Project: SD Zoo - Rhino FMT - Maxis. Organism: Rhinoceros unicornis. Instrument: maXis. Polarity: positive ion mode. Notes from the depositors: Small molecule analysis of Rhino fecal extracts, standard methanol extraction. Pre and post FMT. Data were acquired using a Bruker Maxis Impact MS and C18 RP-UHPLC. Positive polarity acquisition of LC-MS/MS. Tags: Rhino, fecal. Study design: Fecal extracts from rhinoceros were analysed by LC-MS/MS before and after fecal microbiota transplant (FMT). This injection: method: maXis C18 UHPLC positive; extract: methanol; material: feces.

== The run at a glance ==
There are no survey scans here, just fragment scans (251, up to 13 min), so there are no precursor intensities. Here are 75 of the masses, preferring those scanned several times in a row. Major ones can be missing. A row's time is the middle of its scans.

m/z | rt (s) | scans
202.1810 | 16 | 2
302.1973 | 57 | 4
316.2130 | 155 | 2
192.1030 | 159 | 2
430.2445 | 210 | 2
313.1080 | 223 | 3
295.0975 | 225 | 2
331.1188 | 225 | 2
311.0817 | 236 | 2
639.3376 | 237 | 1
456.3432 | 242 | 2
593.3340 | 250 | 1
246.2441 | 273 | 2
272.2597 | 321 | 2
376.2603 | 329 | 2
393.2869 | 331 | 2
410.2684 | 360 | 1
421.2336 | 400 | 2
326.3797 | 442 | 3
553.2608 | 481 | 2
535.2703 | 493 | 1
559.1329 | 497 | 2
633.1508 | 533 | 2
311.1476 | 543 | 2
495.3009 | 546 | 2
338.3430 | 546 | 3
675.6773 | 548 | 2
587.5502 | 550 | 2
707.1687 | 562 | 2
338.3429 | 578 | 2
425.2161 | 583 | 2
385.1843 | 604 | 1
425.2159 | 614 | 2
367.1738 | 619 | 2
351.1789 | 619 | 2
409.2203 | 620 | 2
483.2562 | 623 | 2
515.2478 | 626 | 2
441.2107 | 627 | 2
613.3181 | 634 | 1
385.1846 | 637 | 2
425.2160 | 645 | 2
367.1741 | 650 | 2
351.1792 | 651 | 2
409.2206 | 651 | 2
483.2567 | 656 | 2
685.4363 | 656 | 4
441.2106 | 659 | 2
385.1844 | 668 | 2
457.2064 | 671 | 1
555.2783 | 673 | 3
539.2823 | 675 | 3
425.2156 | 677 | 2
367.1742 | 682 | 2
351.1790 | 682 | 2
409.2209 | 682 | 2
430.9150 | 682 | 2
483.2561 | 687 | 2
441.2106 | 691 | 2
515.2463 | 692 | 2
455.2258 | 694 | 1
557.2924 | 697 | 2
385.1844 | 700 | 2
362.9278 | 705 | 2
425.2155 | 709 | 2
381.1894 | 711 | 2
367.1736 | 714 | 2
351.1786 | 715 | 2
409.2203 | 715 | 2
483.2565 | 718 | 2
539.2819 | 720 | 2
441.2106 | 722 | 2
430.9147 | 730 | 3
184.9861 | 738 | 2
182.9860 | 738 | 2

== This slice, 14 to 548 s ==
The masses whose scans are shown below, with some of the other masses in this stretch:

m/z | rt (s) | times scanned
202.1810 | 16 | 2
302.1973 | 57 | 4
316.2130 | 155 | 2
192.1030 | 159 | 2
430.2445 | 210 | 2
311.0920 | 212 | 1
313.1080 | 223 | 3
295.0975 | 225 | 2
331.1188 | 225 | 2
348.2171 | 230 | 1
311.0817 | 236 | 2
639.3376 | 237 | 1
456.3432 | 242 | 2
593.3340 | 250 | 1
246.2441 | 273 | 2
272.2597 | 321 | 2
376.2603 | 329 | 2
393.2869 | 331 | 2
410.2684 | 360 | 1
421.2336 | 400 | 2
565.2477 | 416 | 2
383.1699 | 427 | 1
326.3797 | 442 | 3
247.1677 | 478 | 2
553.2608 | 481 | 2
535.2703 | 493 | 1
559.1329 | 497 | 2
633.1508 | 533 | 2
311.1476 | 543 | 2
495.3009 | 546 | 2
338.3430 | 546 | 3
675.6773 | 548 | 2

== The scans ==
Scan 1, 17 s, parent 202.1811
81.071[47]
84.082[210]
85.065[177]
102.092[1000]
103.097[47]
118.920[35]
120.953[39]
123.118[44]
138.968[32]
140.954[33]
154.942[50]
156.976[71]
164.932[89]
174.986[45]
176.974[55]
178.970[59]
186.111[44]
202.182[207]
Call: C11H24NO2+; most likely C11H23NO2 as [M+H]+. No structure assigned. A better scan would help confirm this.
Peaks: 81.071 C6H9+ | 84.082 C5H10N+ | 85.065 C5H9O+ | 102.092 C5H12NO+ | 123.118 C9H15+ | 202.182 precursor
Chance of each structure for C11H23NO2 [M+H]+: 4-Hydroxy-1-(2-hydroxyethyl)-2,2,6,6-tetramethylpiperidine, CC1(C)CC(O)CC(C)(C)N1CCO 47% | 1-(2-hydroxyethyl)-2,2,5,5-tetramethylpiperidin-4-ol, CC1(C)CN(CCO)C(C)(C)CC1O 3% | something else 50%

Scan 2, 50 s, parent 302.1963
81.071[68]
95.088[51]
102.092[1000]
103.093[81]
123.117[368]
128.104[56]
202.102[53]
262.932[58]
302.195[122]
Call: [M+H]+ of C15H27NO5; best candidate, uncertain: CC1(C)CC(OC(=O)CCC(=O)O)CC(C)(C)N1CCO.
Peaks: 81.071 C6H9+ | 102.092 C5H12NO+ | 123.117 C9H15+
Chance of each structure for C15H27NO5 [M+H]+: CC1(C)CC(OC(=O)CCC(=O)O)CC(C)(C)N1CCO 65% | CC1(C)CC(O)CC(C)(C)N1CCOC(=O)CCC(=O)O 5% | CCON1C(C)(C)CC(OC(=O)CCC(=O)O)CC1(C)C 4% | CC(O)N1C(C)(C)CC(OC(=O)CCC(=O)O)CC1(C)C 3% | something else 23%

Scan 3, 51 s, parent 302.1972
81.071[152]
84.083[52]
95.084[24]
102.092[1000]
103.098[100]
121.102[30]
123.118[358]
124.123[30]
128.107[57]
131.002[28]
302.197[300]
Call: [M+H]+ of C15H27NO5; best candidate, uncertain: CC1(C)CC(OC(=O)CCC(=O)O)CC(C)(C)N1CCO.
Peaks: 81.071 C6H9+ | 84.083 C5H10N+ | 102.092 C5H12NO+ | 123.118 C9H15+ | 128.107 C7H14NO+ | 302.197 precursor
Chance of each structure for C15H27NO5 [M+H]+: CC1(C)CC(OC(=O)CCC(=O)O)CC(C)(C)N1CCO 66% | CC1(C)CC(O)CC(C)(C)N1CCOC(=O)CCC(=O)O 5% | CCON1C(C)(C)CC(OC(=O)CCC(=O)O)CC1(C)C 4% | CC(O)N1C(C)(C)CC(OC(=O)CCC(=O)O)CC1(C)C 3% | something else 22%

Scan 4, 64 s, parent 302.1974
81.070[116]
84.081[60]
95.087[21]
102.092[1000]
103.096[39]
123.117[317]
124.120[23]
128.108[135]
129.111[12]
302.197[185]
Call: [M+H]+ of C15H27NO5; best candidate, uncertain: CC1(C)CC(OC(=O)CCC(=O)O)CC(C)(C)N1CCO.
Peaks: 81.070 C6H9+ | 84.081 C5H10N+ | 102.092 C5H12NO+ | 123.117 C9H15+ | 128.108 C7H14NO+ | 302.197 precursor
Chance of each structure for C15H27NO5 [M+H]+: CC1(C)CC(OC(=O)CCC(=O)O)CC(C)(C)N1CCO 66% | CC1(C)CC(O)CC(C)(C)N1CCOC(=O)CCC(=O)O 5% | CCON1C(C)(C)CC(OC(=O)CCC(=O)O)CC1(C)C 4% | CC(O)N1C(C)(C)CC(OC(=O)CCC(=O)O)CC1(C)C 3% | something else 22%

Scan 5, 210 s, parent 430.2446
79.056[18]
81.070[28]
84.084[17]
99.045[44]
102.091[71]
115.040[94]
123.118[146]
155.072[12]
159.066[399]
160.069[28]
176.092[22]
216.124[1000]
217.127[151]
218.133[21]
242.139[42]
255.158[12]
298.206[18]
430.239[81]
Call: [M+H]+ of C21H35NO8, probably COC(=O)CCC(=O)OCCN1C(C)(C)CC(OC(=O)CCC(=O)OC)CC1(C)C.
Peaks: 99.045 C5H7O2+ | 102.091 C5H12NO+ | 115.040 C5H7O3+ | 123.118 C9H15+ | 159.066 C7H11O4+ | 216.124 C10H18NO4+ | 242.139 C12H20NO4+
Chance of each structure for C21H35NO8 [M+H]+: COC(=O)CCC(=O)OCCN1C(C)(C)CC(OC(=O)CCC(=O)OC)CC1(C)C 78% | something else 22%

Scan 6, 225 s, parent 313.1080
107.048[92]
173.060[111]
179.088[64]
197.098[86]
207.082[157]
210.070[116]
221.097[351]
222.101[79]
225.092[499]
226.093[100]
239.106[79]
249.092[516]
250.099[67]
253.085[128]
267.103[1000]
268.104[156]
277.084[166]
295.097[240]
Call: C18H17O5+; most likely C18H16O5 as [M+H]+. No structure assigned.
Peaks: 107.048 C7H7O+ | 173.060 C11H9O2+ | 179.088 C14H11+ | 197.098 C14H13O+ | 207.082 C15H11O+ | 221.097 C16H13O+ | 225.092 C15H13O2+ | 239.106 C16H15O2+ | 249.092 C17H13O2+ | 253.085 C16H13O3+ | 267.103 C17H15O3+ | 295.097 C18H15O4+

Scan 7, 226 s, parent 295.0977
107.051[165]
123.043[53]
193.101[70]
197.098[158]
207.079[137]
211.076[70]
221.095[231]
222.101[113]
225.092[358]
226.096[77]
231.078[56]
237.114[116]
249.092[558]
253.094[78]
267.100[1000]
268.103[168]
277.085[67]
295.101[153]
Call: Ion formula C18H15O4+; adduct and structure open. A better scan would help confirm this.

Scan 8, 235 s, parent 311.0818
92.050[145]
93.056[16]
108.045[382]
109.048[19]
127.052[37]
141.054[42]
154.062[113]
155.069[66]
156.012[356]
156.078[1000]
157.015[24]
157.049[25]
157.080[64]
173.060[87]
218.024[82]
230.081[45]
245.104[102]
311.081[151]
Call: [M+H]+ of C12H14N4O4S, probably Sulfadimethoxine, COc1cc(NS(=O)(=O)c2ccc(N)cc2)nc(OC)n1.
Peaks: 92.050 C6H6N+ | 108.045 C6H6NO+ | 154.062 C6H8N3O2+ | 156.012 C6H6NO2S+ | 156.078 C6H10N3O2+ | 218.024 C6H8N3O4S+ | 245.104 C12H13N4O2+ | 311.081 precursor
Chance of each structure for C12H14N4O4S [M+H]+: Sulfadimethoxine, COc1cc(NS(=O)(=O)c2ccc(N)cc2)nc(OC)n1 79% | sulphamoprine, COc1cc(OC)nc(NS(=O)(=O)c2ccc(N)cc2)n1 9% | Sulfadoxine, COc1ncnc(NS(=O)(=O)c2ccc(N)cc2)c1OC 5% | something else 7%

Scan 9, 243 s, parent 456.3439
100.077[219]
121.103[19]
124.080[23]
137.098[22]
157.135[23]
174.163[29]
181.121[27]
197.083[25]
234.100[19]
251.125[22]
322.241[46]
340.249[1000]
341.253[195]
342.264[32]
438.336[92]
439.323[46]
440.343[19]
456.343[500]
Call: Ion formula probably C24H46N3O5+.
Peaks: 100.077 C5H10NO+ | 322.241 C19H32NO3+ | 340.249 C19H34NO4+ | 438.336 C24H44N3O4+ | 439.323 C24H43N2O5+ | 456.343 precursor

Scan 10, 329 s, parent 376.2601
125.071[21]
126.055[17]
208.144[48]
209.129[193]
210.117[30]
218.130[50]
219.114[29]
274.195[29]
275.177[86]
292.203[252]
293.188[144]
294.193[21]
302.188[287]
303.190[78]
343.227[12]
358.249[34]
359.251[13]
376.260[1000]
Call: [M+H]+ of C21H33N3O3, probably CC(C)(C)C(=O)Nc1cc(NC(=O)C(C)(C)C)cc(NC(=O)C(C)(C)C)c1. Likely class: Benzene and substituted derivatives.
Peaks: 125.071 C6H9N2O+ | 126.055 C6H8NO2+ | 208.144 C11H18N3O+ | 209.129 C11H17N2O2+ | 218.130 C12H16N3O+ | 219.114 C12H15N2O2+ | 274.195 C16H24N3O+ | 275.177 C16H23N2O2+ | 292.203 C16H26N3O2+ | 293.188 C16H25N2O3+ | 302.188 C17H24N3O2+ | 358.249 C21H32N3O2+ | 376.260 precursor
Chance of each structure for C21H33N3O3 [M+H]+: CC(C)(C)C(=O)Nc1cc(NC(=O)C(C)(C)C)cc(NC(=O)C(C)(C)C)c1 70% | something else 30%

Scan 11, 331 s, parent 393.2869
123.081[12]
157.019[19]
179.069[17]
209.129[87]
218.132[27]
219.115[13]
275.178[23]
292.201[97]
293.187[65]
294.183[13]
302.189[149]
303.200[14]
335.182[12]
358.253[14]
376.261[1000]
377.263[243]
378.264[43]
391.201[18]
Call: Appears at about the same time as scan 10, and together they fit one molecule, C21H33N3O3, as [M+H]+ there and [M+NH4]+ here. [M+NH4]+ of C21H33N3O3; best candidate, uncertain: CC(C)(C)C(=O)Nc1cc(NC(=O)C(C)(C)C)cc(NC(=O)C(C)(C)C)c1.
Peaks: 209.129 C11H17N2O2+ | 292.201 C16H26N3O2+ | 293.187 C16H25N2O3+ | 376.261 C21H34N3O3+
Chance of each structure for C21H33N3O3 [M+NH4]+: CC(C)(C)C(=O)Nc1cc(NC(=O)C(C)(C)C)cc(NC(=O)C(C)(C)C)c1 67% | N-[3,5-bis(2-methylbutanoylamino)phenyl]-2-methylbutanamide, CCC(C)C(=O)Nc1cc(NC(=O)C(C)CC)cc(NC(=O)C(C)CC)c1 5% | something else 28%

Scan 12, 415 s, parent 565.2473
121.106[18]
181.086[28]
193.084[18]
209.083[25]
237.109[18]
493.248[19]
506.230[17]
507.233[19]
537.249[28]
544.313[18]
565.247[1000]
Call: Ion formula probably C33H33N4O5+. A better scan would help confirm this.
Peaks: 193.084 C6H13N2O5+ | 507.233 C32H31N2O4+ | 537.249 C32H33N4O4+ | 565.247 precursor
Chance of each structure for C33H32N4O5 [M+H]+: C=CC1=C(C)c2nc1cc1[nH]c(cc3nc(cc4[nH]c([o+]2)c(C=C)c4C)C(C)=C3CCC(=O)O)c(CCC(=O)[O-])c1C 11% | C=Cc1c(C)c2cc3nc(c4c5nc(cc6[nH]c(cc1[nH]2)c(C)c6CC)C(C)=C5C(=O)OC(=O)C4)C(CCC(=O)O)C3 4% | something else 85%

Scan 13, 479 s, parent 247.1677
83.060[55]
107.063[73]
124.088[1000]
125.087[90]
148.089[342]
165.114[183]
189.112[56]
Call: Ion formula probably C12H19N6+.
Peaks: 83.060 C4H7N2+ | 124.088 C6H10N3+ | 148.089 C8H10N3+ | 165.114 C8H13N4+

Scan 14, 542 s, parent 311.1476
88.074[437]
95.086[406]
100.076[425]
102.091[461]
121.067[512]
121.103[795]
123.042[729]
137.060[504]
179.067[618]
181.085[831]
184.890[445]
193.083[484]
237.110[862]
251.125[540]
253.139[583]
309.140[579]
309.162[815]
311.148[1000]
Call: Ion formula probably C14H24NaO6+. A better scan would help confirm this.
Peaks: 95.086 C7H11+ | 121.067 C8H9O+ | 121.103 C9H13+ | 193.083 C9H14NaO3+ | 251.125 C12H20NaO4+ | 311.148 precursor

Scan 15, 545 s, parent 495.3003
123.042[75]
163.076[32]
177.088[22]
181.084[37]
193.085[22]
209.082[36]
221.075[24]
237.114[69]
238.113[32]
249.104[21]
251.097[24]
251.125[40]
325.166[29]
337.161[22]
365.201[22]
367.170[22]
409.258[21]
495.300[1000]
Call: Ion formula probably C29H45NaO3P+. This ion alone may not settle the call.

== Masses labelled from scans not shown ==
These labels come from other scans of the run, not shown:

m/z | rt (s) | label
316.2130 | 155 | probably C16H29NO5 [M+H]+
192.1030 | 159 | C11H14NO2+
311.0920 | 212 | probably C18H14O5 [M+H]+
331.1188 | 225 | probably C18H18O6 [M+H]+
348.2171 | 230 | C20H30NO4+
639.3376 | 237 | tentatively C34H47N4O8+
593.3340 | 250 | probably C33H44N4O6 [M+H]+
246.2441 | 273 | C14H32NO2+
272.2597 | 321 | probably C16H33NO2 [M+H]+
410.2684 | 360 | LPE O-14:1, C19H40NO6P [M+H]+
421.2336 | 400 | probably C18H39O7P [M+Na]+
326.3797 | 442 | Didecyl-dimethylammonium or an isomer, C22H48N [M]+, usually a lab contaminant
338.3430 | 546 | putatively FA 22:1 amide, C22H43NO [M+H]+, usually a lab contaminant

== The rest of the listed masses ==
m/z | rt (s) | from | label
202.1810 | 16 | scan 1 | probably C11H23NO2 [M+H]+
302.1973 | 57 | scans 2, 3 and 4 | tentatively CC1(C)CC(OC(=O)CCC(=O)O)CC(C)(C)N1CCO, C15H27NO5 [M+H]+, usually a lab contaminant
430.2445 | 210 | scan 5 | likely COC(=O)CCC(=O)OCCN1C(C)(C)CC(OC(=O)CCC(=O)OC)CC1(C)C, C21H35NO8 [M+H]+, usually a lab contaminant
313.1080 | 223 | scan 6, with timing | probably [M+H-H2O]+ of the molecule that gives 331.1188 (C18H18O6)
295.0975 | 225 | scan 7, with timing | probably [M+H-2H2O]+ of the molecule that gives 331.1188 (C18H18O6)
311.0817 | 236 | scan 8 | likely Sulfadimethoxine, C12H14N4O4S [M+H]+, often an added standard
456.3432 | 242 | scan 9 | tentatively C24H46N3O5+
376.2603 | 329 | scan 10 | likely CC(C)(C)C(=O)Nc1cc(NC(=O)C(C)(C)C)cc(NC(=O)C(C)(C)C)c1, C21H33N3O3 [M+H]+, usually a lab contaminant
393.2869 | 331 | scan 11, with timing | probably [M+NH4]+ of the molecule that gives 376.2603 (C21H33N3O3), usually a lab contaminant
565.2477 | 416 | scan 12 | tentatively C33H33N4O5+
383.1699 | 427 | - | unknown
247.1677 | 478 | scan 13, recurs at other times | tentatively C12H19N6+ (perhaps background, or a peak's tail)
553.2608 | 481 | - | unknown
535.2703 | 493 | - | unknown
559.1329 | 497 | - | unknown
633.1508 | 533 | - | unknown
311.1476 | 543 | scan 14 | tentatively C14H24NaO6+
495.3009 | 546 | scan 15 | tentatively C29H45NaO3P+
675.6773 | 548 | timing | probably [2M+H]+ of the molecule that gives 338.3430 (putatively FA 22:1 amide), usually a lab contaminant

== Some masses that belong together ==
- At 225 s, 3 masses probably come from one molecule, C18H18O6: 331.1188 [M+H]+, 313.1080 [M+H-H2O]+ and 295.0975 [M+H-2H2O]+.
- At 329 s, 2 masses probably come from one molecule, likely CC(C)(C)C(=O)Nc1cc(NC(=O)C(C)(C)C)cc(NC(=O)C(C)(C)C)c1 (C21H33N3O3), usually a lab contaminant: 376.2603 [M+H]+ and 393.2869 [M+NH4]+.
- At 546 s, 2 masses probably come from one molecule, putatively FA 22:1 amide (C22H43NO), usually a lab contaminant: 338.3430 [M+H]+ and 675.6773 [2M+H]+.